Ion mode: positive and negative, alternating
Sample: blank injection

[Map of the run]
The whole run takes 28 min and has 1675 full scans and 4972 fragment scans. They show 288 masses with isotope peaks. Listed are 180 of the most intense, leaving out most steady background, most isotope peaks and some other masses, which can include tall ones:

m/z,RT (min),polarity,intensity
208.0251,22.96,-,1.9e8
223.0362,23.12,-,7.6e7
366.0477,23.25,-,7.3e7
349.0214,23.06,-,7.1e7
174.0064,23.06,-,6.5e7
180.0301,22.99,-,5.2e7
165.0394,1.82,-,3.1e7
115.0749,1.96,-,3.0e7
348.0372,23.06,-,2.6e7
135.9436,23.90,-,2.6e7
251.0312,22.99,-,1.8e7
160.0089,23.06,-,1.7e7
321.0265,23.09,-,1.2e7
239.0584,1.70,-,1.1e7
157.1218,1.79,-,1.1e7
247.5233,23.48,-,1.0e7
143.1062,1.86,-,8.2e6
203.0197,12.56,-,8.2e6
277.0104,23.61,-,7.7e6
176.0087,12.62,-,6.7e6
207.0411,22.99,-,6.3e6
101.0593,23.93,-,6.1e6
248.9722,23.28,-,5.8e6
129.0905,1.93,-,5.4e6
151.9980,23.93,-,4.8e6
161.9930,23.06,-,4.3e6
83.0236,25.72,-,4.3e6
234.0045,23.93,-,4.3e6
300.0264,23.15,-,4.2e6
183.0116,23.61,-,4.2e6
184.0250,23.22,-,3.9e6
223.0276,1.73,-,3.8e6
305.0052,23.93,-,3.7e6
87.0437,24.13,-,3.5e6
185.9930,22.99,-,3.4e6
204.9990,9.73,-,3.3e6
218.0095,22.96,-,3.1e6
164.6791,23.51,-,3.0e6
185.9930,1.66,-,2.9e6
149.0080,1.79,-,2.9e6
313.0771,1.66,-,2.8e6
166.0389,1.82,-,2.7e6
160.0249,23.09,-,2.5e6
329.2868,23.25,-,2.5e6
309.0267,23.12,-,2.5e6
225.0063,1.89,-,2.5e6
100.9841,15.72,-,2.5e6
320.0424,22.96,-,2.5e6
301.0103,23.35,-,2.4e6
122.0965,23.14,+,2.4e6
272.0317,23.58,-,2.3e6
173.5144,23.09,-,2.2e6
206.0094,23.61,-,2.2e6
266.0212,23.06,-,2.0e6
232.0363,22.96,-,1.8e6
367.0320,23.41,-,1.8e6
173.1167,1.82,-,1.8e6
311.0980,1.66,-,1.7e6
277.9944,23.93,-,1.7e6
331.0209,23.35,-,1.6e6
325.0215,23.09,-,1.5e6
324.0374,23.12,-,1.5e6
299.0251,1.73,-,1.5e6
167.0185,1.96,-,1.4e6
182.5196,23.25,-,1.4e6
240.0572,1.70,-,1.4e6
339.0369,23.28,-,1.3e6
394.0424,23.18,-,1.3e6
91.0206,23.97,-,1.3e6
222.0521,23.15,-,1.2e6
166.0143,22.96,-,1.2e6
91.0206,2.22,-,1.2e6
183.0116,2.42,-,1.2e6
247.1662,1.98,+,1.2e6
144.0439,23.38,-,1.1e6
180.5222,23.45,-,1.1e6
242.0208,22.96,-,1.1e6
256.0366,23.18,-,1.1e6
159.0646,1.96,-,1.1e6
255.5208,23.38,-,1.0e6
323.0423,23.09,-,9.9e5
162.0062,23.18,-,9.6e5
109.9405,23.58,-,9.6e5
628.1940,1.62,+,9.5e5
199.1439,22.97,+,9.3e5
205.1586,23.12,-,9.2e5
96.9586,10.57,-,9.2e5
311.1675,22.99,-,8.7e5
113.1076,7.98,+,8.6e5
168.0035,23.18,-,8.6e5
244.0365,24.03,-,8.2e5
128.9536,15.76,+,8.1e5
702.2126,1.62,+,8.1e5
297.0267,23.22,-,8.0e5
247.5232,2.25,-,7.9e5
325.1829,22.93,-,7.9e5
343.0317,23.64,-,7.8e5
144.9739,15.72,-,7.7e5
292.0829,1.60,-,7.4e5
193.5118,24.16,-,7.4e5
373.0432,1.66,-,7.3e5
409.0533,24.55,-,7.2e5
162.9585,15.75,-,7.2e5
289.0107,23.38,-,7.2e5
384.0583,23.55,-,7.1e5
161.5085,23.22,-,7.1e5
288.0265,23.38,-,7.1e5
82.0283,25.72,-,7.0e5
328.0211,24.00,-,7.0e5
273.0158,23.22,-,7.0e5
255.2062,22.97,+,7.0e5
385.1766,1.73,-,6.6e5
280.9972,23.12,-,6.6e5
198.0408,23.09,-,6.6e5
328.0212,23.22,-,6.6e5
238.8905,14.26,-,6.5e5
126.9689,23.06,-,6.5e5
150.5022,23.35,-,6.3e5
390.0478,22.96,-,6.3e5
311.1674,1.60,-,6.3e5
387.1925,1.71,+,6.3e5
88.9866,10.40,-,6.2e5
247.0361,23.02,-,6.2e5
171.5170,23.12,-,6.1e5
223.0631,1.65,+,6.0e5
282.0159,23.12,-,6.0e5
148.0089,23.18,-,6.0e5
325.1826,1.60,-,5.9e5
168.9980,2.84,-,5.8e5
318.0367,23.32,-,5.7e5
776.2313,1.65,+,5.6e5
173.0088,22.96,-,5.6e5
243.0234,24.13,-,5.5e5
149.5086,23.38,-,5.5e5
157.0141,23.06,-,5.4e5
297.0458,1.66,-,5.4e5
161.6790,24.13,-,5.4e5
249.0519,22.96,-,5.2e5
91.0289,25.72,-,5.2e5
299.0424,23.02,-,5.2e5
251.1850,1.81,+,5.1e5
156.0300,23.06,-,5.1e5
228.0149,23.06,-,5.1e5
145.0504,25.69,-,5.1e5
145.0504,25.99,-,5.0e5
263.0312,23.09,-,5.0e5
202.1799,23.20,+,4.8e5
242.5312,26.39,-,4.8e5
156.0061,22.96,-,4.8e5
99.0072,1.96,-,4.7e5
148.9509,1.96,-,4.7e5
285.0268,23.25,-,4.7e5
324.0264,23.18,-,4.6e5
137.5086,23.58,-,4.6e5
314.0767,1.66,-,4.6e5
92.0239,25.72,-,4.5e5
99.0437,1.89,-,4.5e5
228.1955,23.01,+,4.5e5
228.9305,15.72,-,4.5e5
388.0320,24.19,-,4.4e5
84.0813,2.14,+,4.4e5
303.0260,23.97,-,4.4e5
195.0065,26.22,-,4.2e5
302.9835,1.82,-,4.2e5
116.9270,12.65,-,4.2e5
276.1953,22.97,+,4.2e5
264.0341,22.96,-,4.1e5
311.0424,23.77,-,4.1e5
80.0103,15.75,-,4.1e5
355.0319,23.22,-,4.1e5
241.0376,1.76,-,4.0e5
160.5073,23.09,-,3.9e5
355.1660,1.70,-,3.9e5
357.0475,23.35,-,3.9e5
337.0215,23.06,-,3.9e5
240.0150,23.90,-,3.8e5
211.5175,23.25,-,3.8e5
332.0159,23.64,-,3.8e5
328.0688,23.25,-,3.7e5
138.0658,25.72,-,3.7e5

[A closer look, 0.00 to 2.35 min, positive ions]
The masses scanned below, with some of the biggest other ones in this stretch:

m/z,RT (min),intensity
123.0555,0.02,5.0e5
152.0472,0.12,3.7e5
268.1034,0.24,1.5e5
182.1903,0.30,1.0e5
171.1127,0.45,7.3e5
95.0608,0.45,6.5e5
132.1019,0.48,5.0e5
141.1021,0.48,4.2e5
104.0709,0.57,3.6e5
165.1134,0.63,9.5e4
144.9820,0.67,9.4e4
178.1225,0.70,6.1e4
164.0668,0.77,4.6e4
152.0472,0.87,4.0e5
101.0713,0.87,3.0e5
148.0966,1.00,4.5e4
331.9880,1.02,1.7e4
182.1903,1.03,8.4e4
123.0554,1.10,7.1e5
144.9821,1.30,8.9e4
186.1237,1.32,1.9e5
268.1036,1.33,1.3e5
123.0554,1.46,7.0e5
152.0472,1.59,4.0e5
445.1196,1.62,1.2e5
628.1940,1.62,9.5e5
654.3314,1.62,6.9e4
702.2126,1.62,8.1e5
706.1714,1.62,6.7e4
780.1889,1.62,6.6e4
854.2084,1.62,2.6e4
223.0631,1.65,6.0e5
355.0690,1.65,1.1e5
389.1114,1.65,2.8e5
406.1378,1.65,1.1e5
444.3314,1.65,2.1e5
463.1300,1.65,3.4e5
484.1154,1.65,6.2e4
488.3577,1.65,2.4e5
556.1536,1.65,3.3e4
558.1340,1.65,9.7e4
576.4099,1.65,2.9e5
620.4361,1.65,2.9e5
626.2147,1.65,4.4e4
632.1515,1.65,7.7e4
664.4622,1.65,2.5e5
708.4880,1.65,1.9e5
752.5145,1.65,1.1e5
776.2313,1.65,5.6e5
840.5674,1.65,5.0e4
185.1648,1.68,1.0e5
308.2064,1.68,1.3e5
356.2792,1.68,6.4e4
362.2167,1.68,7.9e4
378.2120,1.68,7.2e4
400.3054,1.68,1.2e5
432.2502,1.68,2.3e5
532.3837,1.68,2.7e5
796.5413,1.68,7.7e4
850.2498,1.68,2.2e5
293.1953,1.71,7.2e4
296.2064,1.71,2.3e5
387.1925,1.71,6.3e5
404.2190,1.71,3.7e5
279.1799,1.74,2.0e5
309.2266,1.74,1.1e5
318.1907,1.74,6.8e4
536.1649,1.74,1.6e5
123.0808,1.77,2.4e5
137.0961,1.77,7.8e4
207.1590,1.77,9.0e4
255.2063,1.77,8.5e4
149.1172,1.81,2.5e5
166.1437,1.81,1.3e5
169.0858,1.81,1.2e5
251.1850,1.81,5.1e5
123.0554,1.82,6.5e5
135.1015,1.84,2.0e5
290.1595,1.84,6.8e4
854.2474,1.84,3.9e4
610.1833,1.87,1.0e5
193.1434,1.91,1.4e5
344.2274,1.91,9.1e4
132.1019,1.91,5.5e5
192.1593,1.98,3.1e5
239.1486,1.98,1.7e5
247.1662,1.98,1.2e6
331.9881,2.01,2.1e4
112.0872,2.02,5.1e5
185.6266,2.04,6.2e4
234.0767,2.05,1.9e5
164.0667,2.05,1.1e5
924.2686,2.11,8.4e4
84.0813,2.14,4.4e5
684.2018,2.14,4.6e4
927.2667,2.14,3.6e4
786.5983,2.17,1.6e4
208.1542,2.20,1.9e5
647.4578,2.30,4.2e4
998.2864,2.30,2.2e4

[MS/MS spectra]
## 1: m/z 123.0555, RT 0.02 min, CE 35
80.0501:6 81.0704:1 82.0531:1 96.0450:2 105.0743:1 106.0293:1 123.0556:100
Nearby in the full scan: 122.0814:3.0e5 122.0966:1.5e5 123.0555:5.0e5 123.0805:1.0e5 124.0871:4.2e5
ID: Tentatively Nicotinamide, NC(=O)c1cccnc1 or a related isomer (C6H6N2O, [M+H]+). Likely class: Pyridines and derivatives.
Assigned peaks:
123.0556 C6H7N2O+ precursor
106.0293 C6H4NO+ (loss of NH3)
96.0450 C5H6NO+ (loss of HCN)
80.0501 C5H6N+ (loss of HNCO)
Chance of each structure for C6H6N2O [M+H]+:
0.45 Nicotinamide, NC(=O)c1cccnc1
0.03 Isonicotinamide, NC(=O)c1ccncc1
0.52 other

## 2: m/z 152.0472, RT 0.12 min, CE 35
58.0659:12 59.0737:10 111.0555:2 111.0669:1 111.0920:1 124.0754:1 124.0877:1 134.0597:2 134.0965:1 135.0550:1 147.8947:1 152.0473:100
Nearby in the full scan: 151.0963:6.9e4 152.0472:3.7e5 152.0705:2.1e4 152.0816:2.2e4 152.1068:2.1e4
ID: Tentatively Caprolactam, OC1=NCCCCC1 (C6H11NO, [M+K]+). Another ion of the same compound would help confirm this.
Assigned peaks:
152.0473 C6H11KNO+ precursor
58.0659 C3H8N+ (loss of C3H3KO)

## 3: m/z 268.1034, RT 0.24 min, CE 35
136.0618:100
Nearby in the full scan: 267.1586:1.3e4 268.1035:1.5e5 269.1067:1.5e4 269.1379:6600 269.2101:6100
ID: Best ion formula, uncertain: C9H18NO8+. The call may need more than this one scan.
Assigned peaks:
136.0618 C4H10NO4+

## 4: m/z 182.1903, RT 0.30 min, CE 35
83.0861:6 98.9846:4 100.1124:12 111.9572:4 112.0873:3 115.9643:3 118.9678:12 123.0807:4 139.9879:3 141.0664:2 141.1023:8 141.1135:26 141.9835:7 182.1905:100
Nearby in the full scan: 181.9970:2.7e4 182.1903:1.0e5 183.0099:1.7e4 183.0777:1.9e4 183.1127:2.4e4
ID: Best ion formula, uncertain: C12H24N+.

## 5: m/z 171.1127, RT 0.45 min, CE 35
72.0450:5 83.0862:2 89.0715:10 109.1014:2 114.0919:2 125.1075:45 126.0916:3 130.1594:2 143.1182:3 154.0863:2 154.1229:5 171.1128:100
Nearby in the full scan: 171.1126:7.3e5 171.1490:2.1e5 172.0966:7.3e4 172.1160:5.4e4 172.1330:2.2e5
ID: Composition C8H15N2O2+; not identified further.
Assigned peaks:
171.1128 C8H15N2O2+ precursor
154.0863 C8H12NO2+ (loss of NH3)
143.1182 C7H15N2O+ (loss of CO)
126.0916 C7H12NO+ (loss of CH3NO)
125.1075 C7H13N2+ (loss of CH2O2)
114.0919 C6H12NO+ (loss of C2H3NO)
89.0715 C3H9N2O+ (loss of C5H6O)
83.0862 C6H11+ (loss of C2H4N2O2)
72.0450 C3H6NO+ (loss of C5H9NO)

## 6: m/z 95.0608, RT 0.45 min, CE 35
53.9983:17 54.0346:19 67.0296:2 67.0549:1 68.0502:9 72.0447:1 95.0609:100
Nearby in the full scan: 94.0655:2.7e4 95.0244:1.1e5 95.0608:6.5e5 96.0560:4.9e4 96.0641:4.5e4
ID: Composition C5H7N2+; not identified further.
Assigned peaks:
95.0609 C5H7N2+ precursor
68.0502 C4H6N+ (loss of HCN)
67.0296 C3H3N2+ (loss of C2H4)
54.0346 C3H4N+ (loss of C2H3N)

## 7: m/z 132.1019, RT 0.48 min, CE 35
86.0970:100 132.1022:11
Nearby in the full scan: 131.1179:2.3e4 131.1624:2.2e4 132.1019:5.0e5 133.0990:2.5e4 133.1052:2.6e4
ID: Likely formula C6H13NO2 ([M+H]+, ion C6H14NO2+).
Assigned peaks:
132.1022 C6H14NO2+ precursor
86.0970 C5H12N+ (loss of CH2O2)
Chance of each structure for C6H13NO2 [M+H]+:
0.05 2-(propylamino)propanoic acid, CCCNC(C)C(=O)O
0.05 Leucine, CC(C)CC(N)C(=O)O
0.90 other

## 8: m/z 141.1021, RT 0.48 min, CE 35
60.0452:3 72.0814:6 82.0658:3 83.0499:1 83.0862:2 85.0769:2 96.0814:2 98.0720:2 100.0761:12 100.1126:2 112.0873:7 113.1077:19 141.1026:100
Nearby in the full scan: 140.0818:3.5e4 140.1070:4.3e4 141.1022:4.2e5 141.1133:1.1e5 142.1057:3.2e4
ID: Composition C7H13N2O+; not identified further.
Assigned peaks:
141.1026 C7H13N2O+ precursor
113.1077 C6H13N2+ (loss of CO)
100.0761 C5H10NO+ (loss of C2H3N)
96.0814 C6H10N+ (loss of CH3NO)
85.0769 C4H9N2+ (loss of C3H4O)
83.0862 C6H11+ (loss of CH2N2O)
83.0499 C5H7O+ (loss of C2H6N2)
82.0658 C5H8N+ (loss of C2H5NO)
72.0814 C4H10N+ (loss of C3H3NO)
60.0452 C2H6NO+ (loss of C5H7N)

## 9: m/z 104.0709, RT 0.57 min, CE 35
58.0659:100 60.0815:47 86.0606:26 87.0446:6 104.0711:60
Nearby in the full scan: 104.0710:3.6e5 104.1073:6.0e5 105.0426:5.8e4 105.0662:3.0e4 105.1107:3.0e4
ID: Likely formula C4H9NO2 ([M+H]+, ion C4H10NO2+). The spectrum may be mixed.
Assigned peaks:
104.0711 C4H10NO2+ precursor
87.0446 C4H7O2+ (loss of NH3)
86.0606 C4H8NO+ (loss of H2O)
60.0815 C3H10N+ (loss of CO2)
58.0659 C3H8N+ (loss of CH2O2)

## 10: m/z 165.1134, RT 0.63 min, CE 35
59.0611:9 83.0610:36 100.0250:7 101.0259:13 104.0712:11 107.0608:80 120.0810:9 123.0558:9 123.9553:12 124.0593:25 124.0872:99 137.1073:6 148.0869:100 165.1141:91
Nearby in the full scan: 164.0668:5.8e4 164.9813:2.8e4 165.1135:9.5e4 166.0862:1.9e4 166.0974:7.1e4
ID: Composition C8H13N4+; not identified further.
Assigned peaks:
165.1141 C8H13N4+ precursor
148.0869 C8H10N3+ (loss of NH3)
124.0872 C6H10N3+ (loss of C2H3N)
107.0608 C6H7N2+ (loss of C2H6N2)
83.0610 C4H7N2+ (loss of C4H6N2)
59.0611 C2H7N2+

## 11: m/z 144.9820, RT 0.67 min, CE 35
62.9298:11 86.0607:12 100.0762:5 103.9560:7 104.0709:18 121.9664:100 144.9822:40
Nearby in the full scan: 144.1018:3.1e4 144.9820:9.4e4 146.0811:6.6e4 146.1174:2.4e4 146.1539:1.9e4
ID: Unknown.

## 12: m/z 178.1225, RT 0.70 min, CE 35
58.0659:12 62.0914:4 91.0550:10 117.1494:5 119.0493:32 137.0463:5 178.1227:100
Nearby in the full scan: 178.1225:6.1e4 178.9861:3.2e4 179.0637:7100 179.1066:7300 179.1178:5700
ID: Composition C11H16NO+; not identified further.
Assigned peaks:
178.1227 C11H16NO+ precursor
119.0493 C8H7O+ (loss of C3H9N)
91.0550 C7H7+ (loss of C4H9NO)
58.0659 C3H8N+
Chance of each structure for C11H16NO [M]+:
0.17 (3-formylphenyl)methyl-trimethylazanium, C[N+](C)(C)Cc1cccc(C=O)c1
0.17 (2-formylphenyl)methyl-trimethylazanium, C[N+](C)(C)Cc1ccccc1C=O
0.16 trimethyl(phenacyl)azanium, C[N+](C)(C)CC(=O)c1ccccc1
0.04 (4-formylphenyl)methyl-trimethylazanium, C[N+](C)(C)Cc1ccc(C=O)cc1
0.46 other

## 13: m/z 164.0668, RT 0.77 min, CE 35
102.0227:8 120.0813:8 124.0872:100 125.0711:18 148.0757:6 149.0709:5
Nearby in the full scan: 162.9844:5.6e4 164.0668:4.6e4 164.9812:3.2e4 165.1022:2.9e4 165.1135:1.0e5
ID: No annotation.

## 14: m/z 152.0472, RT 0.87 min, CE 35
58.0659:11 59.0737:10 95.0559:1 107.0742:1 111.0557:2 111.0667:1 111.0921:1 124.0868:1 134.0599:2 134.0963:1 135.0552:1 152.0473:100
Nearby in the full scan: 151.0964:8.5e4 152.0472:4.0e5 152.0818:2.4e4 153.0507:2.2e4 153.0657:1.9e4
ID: Best ion formula, uncertain: C6H11KNO+. Another ion of the same compound would help confirm this.
Assigned peaks:
152.0473 C6H11KNO+ precursor
58.0659 C3H8N+ (loss of C3H3KO)

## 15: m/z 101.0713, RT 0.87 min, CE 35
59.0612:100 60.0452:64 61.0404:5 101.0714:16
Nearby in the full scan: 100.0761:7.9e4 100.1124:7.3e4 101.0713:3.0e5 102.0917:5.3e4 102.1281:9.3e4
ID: Composition C4H9N2O+; not identified further.
Assigned peaks:
101.0714 C4H9N2O+ precursor
60.0452 C2H6NO+ (loss of C2H3N)
59.0612 C2H7N2+ (loss of C2H2O)

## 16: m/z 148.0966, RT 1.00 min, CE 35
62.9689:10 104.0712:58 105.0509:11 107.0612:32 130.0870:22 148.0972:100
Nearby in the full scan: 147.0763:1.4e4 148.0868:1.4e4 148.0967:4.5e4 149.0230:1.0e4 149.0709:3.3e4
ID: Precursor loses H2O to 130.0870. Small ions: 104.0712 C4H10NO2+.

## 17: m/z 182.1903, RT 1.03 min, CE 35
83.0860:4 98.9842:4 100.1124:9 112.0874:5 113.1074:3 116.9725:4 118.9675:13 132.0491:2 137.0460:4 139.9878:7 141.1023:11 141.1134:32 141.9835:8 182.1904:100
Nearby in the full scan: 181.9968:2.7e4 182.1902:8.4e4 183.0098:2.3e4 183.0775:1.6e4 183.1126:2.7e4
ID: Best ion formula, uncertain: C12H24N+.

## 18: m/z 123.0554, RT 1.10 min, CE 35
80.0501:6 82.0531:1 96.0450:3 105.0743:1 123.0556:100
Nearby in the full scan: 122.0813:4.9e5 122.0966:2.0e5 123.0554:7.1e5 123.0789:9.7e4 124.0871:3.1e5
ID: Tentatively Nicotinamide, NC(=O)c1cccnc1 or a related isomer (C6H6N2O, [M+H]+).
Assigned peaks:
123.0556 C6H7N2O+ precursor
96.0450 C5H6NO+ (loss of HCN)
80.0501 C5H6N+ (loss of HNCO)
Chance of each structure for C6H6N2O [M+H]+:
0.45 Nicotinamide, NC(=O)c1cccnc1
0.03 Isonicotinamide, NC(=O)c1ccncc1
0.52 other

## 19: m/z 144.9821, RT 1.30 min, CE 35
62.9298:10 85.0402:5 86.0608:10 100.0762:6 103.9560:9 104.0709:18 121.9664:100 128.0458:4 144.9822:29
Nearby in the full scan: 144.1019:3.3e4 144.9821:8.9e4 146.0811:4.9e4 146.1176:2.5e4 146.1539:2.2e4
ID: Unknown.

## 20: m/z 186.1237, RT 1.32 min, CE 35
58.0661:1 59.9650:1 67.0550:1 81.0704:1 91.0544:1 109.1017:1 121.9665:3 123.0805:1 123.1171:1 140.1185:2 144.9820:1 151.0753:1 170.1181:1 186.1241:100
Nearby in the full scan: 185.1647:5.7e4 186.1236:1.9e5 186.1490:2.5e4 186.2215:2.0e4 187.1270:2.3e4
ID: Precursor loses CH2O2 to 140.1185. Small ions: 140.1185 C7H14N3+, 123.1171 C9H15+, 109.1017 C8H13+, 91.0544 C7H7+, 81.0704 C6H9+, 67.0550 C5H7+, 58.0661 C3H8N+.

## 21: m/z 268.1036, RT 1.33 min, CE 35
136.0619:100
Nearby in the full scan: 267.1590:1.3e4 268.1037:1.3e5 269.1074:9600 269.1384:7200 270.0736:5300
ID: Best ion formula, uncertain: C10H14N5O4+.

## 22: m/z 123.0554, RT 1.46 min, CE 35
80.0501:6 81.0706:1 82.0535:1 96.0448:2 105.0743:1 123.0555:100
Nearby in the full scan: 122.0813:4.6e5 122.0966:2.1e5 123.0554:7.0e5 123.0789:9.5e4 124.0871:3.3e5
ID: Likely formula C6H6N2O ([M+H]+, ion C6H7N2O+).
Assigned peaks:
123.0555 C6H7N2O+ precursor
96.0448 C5H6NO+ (loss of HCN)
80.0501 C5H6N+ (loss of HNCO)

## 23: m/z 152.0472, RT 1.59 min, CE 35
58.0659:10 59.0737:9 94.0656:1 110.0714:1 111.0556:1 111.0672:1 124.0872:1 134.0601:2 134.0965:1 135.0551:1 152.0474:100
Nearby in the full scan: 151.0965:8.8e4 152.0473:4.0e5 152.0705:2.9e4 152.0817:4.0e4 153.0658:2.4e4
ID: Tentatively Caprolactam, OC1=NCCCCC1 (C6H11NO, [M+K]+). Another ion of the same compound would help confirm this.
Assigned peaks:
152.0474 C6H11KNO+ precursor
94.0656 C6H8N+
58.0659 C3H8N+ (loss of C3H3KO)

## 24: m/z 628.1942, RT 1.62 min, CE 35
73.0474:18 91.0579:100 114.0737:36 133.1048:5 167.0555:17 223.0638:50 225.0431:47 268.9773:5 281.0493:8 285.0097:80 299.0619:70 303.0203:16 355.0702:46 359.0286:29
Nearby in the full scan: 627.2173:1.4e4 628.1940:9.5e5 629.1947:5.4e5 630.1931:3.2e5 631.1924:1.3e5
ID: Reads as siloxane background ion.

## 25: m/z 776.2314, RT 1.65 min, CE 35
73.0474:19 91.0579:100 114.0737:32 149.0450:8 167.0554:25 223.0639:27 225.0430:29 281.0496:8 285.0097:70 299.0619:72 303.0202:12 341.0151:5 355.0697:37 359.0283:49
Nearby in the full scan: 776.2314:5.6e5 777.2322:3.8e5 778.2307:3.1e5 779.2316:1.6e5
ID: Reads as siloxane background ion.

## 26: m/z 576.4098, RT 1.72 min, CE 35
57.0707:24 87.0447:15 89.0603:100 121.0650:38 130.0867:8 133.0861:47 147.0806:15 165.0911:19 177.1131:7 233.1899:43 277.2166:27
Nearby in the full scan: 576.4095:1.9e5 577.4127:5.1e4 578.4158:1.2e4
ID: Composition C30H58NO9+; not identified further.
Assigned peaks:
277.2166 C18H29O2+
233.1899 C16H25O+
177.1131 C8H17O4+
165.0911 C10H13O2+
147.0806 C10H11O+
133.0861 C6H13O3+
121.0650 C8H9O+
89.0603 C4H9O2+
87.0447 C4H7O2+
57.0707 C4H9+

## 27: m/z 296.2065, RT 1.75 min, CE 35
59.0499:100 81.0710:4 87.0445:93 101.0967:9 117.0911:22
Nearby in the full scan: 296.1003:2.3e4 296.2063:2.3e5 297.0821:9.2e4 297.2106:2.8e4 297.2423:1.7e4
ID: Likely formula C13H26O6 ([M+NH4]+, ion C13H30NO6+).
Assigned peaks:
117.0911 C6H13O2+
101.0967 C6H13O+
87.0445 C4H7O2+
81.0710 C6H9+
59.0499 C3H7O+
Chance of each structure for C13H26O6 [M+NH4]+:
0.12 CC(O)COC(C)COC(C)COC(C)COC=O (in silico)
0.88 other

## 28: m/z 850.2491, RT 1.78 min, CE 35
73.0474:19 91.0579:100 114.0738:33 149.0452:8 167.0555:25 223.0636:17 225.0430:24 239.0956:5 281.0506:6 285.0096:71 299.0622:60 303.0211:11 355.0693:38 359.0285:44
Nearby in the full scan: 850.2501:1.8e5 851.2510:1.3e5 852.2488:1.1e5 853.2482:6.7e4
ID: Reads as siloxane background ion.

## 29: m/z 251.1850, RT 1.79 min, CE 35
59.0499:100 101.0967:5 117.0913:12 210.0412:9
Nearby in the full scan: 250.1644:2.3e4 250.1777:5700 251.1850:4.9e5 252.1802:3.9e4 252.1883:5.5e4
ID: Tentatively Tetrapropylene glycol, CC(O)COC(C)COC(C)COC(C)CO (C12H26O5, [M+H]+).
Assigned peaks:
117.0913 C6H13O2+
101.0967 C6H13O+
59.0499 C3H7O+
Chance of each structure for C12H26O5 [M+H]+:
0.51 Tetrapropylene glycol, CC(O)COC(C)COC(C)COC(C)CO
0.07 CC(O)COCC(C)OC(C)COCC(C)O
0.06 1-[2-[2-(2-hydroxypropoxy)propoxy]propoxy]propan-2-ol, CC(O)COCC(C)OCC(C)OCC(C)O
0.04 3-[3-[3-(3-hydroxypropoxy)propoxy]propoxy]propan-1-ol, OCCCOCCCOCCCOCCCO
0.32 other

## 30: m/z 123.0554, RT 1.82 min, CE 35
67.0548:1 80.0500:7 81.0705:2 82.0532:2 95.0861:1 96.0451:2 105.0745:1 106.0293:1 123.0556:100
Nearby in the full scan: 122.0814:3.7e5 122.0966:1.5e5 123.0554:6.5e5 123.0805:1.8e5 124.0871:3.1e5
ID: Tentatively Nicotinamide, NC(=O)c1cccnc1 or a related isomer (C6H6N2O, [M+H]+). Likely class: Pyridines and derivatives.
Assigned peaks:
123.0556 C6H7N2O+ precursor
106.0293 C6H4NO+ (loss of NH3)
96.0451 C5H6NO+ (loss of HCN)
80.0500 C5H6N+ (loss of HNCO)
67.0548 C5H7+ (loss of CN2O)
Chance of each structure for C6H6N2O [M+H]+:
0.43 Nicotinamide, NC(=O)c1cccnc1
0.03 Isonicotinamide, NC(=O)c1ccncc1
0.54 other

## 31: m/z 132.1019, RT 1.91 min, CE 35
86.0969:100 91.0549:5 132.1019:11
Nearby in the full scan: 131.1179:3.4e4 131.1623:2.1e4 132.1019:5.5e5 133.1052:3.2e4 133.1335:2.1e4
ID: Tentatively Isoleucine, CCC(C)C(N)C(=O)O or a related isomer (C6H13NO2, [M+H]+).
Assigned peaks:
132.1019 C6H14NO2+ precursor
86.0969 C5H12N+ (loss of CH2O2)
Chance of each structure for C6H13NO2 [M+H]+:
0.26 Isoleucine, CCC(C)C(N)C(=O)O
0.09 Leucine, CC(C)CC(N)C(=O)O
0.03 Norleucine, CCCCC(N)C(=O)O
0.62 other

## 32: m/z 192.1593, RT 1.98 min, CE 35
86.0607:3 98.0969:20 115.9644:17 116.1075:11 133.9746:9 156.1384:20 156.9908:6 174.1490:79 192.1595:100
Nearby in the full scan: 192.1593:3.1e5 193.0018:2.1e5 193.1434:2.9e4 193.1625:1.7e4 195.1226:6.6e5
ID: Neutral formula C9H21NO3 ([M+H]+); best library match Triisopropanolamine, SMILES CC(O)CN(CC(C)O)CC(C)O.
Assigned peaks:
192.1595 C9H22NO3+ precursor
174.1490 C9H20NO2+ (loss of H2O)
156.1384 C9H18NO+ (loss of 2 H2O)
116.1075 C6H14NO+ (loss of C3H8O2)
98.0969 C6H12N+

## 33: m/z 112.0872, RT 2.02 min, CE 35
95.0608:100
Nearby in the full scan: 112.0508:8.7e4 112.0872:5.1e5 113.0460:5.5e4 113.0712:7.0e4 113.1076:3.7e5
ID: Composition C5H10N3+; not identified further. Another ion of the same compound would help confirm this.
Assigned peaks:
95.0608 C5H7N2+ (loss of NH3)

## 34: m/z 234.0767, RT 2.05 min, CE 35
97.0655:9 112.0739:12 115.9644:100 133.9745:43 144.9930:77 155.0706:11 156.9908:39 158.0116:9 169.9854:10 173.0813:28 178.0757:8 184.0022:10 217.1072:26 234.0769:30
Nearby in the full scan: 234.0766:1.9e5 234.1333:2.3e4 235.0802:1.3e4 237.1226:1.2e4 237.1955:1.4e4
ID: Composition C7H17NNaO4S+; not identified further. Another ion of the same compound would help confirm this. Some main peaks are unassigned, so the spectrum may be mixed.

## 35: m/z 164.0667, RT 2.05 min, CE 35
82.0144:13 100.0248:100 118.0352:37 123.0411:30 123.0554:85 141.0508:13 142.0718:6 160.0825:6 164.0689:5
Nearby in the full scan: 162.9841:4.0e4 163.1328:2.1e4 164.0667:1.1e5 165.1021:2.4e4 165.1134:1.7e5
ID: Likely magnesium adduct ion: MgC6H10N3O+.

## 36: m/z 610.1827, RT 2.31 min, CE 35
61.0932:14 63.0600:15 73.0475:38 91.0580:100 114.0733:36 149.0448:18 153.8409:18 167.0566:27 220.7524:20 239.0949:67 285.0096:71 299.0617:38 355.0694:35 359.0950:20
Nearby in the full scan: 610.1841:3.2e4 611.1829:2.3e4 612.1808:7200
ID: Reads as siloxane background ion.

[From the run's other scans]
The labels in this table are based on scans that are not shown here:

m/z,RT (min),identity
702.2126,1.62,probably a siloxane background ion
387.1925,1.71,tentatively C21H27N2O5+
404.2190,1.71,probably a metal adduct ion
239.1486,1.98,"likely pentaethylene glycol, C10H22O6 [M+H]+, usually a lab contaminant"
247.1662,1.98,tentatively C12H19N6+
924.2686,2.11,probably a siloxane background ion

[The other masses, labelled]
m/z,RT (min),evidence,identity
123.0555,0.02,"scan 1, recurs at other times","tentatively Nicotinamide or an isomer, C6H6N2O [M+H]+ (perhaps background, or a peak's tail)"
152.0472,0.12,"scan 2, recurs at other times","tentatively Caprolactam, C6H11NO [M+K]+, usually a lab contaminant (perhaps background, or a peak's tail)"
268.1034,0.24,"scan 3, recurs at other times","tentatively C9H18NO8+ (perhaps background, or a peak's tail)"
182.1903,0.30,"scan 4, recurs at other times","tentatively C12H24N+ (perhaps background, or a peak's tail)"
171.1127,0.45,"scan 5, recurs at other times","C8H15N2O2+ (perhaps background, or a peak's tail)"
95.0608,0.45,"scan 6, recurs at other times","C5H7N2+ (perhaps background, or a peak's tail)"
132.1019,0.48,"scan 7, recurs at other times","probably C6H13NO2 [M+H]+ (perhaps background, or a peak's tail)"
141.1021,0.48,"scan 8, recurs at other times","C7H13N2O+ (perhaps background, or a peak's tail)"
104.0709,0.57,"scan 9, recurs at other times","probably C4H9NO2 [M+H]+ (the spectrum may be mixed) (perhaps background, or a peak's tail)"
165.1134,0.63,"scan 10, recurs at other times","C8H13N4+ (perhaps background, or a peak's tail)"
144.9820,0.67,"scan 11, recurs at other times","unassigned (perhaps background, or a peak's tail)"
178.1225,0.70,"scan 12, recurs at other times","C11H16NO+ (perhaps background, or a peak's tail)"
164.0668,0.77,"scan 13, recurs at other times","unassigned (perhaps background, or a peak's tail)"
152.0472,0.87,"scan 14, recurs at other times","tentatively C6H11KNO+ (perhaps background, or a peak's tail)"
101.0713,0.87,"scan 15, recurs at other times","C4H9N2O+ (perhaps background, or a peak's tail)"
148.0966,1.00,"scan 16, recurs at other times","unassigned (perhaps background, or a peak's tail)"
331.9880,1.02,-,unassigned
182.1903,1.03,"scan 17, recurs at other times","tentatively C12H24N+ (perhaps background, or a peak's tail)"
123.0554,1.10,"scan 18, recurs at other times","tentatively Nicotinamide or an isomer, C6H6N2O [M+H]+ (perhaps background, or a peak's tail)"
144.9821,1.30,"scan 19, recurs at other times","unassigned (perhaps background, or a peak's tail)"
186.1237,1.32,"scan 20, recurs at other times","unassigned (perhaps background, or a peak's tail)"
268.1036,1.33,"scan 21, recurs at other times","tentatively C10H14N5O4+ (perhaps background, or a peak's tail)"
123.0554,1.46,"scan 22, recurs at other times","probably C6H6N2O [M+H]+ (perhaps background, or a peak's tail)"
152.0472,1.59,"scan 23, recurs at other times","tentatively Caprolactam, C6H11NO [M+K]+, usually a lab contaminant (perhaps background, or a peak's tail)"
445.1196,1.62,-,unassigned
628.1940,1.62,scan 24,probably a siloxane background ion
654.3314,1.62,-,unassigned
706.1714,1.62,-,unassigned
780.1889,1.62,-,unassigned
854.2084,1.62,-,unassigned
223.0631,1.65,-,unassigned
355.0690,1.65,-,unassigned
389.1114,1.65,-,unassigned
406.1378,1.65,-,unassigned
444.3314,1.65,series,"likely a PEG-type polymer or detergent, in a series with steps of C2H4O"
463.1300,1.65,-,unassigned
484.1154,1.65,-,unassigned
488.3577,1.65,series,"likely a PEG-type polymer or detergent, in a series with steps of C2H4O"
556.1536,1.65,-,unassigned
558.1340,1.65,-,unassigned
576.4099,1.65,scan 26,"C30H58NO9+, in a PEG-type series, so probably a contaminant"
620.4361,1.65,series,"likely a PEG-type polymer or detergent, in a series with steps of C2H4O"
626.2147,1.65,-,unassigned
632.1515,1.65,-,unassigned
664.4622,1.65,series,"likely a PEG-type polymer or detergent, in a series with steps of C2H4O"
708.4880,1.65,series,"likely a PEG-type polymer or detergent, in a series with steps of C2H4O"
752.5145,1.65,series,"likely a PEG-type polymer or detergent, in a series with steps of C2H4O"
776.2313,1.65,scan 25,probably a siloxane background ion
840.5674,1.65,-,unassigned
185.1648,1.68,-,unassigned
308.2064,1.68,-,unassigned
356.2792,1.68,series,"likely a PEG-type polymer or detergent, in a series with steps of C2H4O"
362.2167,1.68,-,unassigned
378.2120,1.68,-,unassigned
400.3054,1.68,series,"likely a PEG-type polymer or detergent, in a series with steps of C2H4O"
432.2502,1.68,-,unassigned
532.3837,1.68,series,"likely a PEG-type polymer or detergent, in a series with steps of C2H4O"
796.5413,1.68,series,"likely a PEG-type polymer or detergent, in a series with steps of C2H4O"
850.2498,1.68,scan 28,probably a siloxane background ion
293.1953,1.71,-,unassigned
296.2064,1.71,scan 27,probably C13H26O6 [M+NH4]+
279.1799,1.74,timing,probably [M+H]+ of the molecule that gives 296.2064 (C13H26O6)
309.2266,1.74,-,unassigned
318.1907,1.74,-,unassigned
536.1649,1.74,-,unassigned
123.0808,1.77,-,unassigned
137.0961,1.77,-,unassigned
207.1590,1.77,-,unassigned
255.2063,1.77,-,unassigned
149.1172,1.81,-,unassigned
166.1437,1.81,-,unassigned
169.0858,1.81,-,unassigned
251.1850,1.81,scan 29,"tentatively Tetrapropylene glycol, C12H26O5 [M+H]+, usually a lab contaminant"
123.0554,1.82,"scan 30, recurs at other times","tentatively Nicotinamide or an isomer, C6H6N2O [M+H]+ (perhaps background, or a peak's tail)"
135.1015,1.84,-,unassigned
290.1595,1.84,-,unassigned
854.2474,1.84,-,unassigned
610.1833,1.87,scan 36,probably a siloxane background ion
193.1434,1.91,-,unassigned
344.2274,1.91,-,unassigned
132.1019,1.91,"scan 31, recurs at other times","tentatively Isoleucine or an isomer, C6H13NO2 [M+H]+ (perhaps background, or a peak's tail)"
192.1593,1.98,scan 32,"putatively Triisopropanolamine, C9H21NO3 [M+H]+, usually a lab contaminant"
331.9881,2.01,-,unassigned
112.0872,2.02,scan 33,probably C5H10N3+
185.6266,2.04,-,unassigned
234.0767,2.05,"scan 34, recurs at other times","probably C7H17NNaO4S+ (the spectrum may be mixed) (perhaps background, or a peak's tail)"
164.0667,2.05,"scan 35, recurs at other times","probably a magnesium adduct ion (perhaps background, or a peak's tail)"
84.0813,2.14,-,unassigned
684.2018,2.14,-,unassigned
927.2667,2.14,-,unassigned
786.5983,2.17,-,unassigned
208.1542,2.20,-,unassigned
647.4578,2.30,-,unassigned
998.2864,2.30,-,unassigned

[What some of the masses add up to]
- At 1.71 min, 2 masses probably come from one molecule, C13H26O6: 296.2064 [M+NH4]+ and 279.1799 [M+H]+.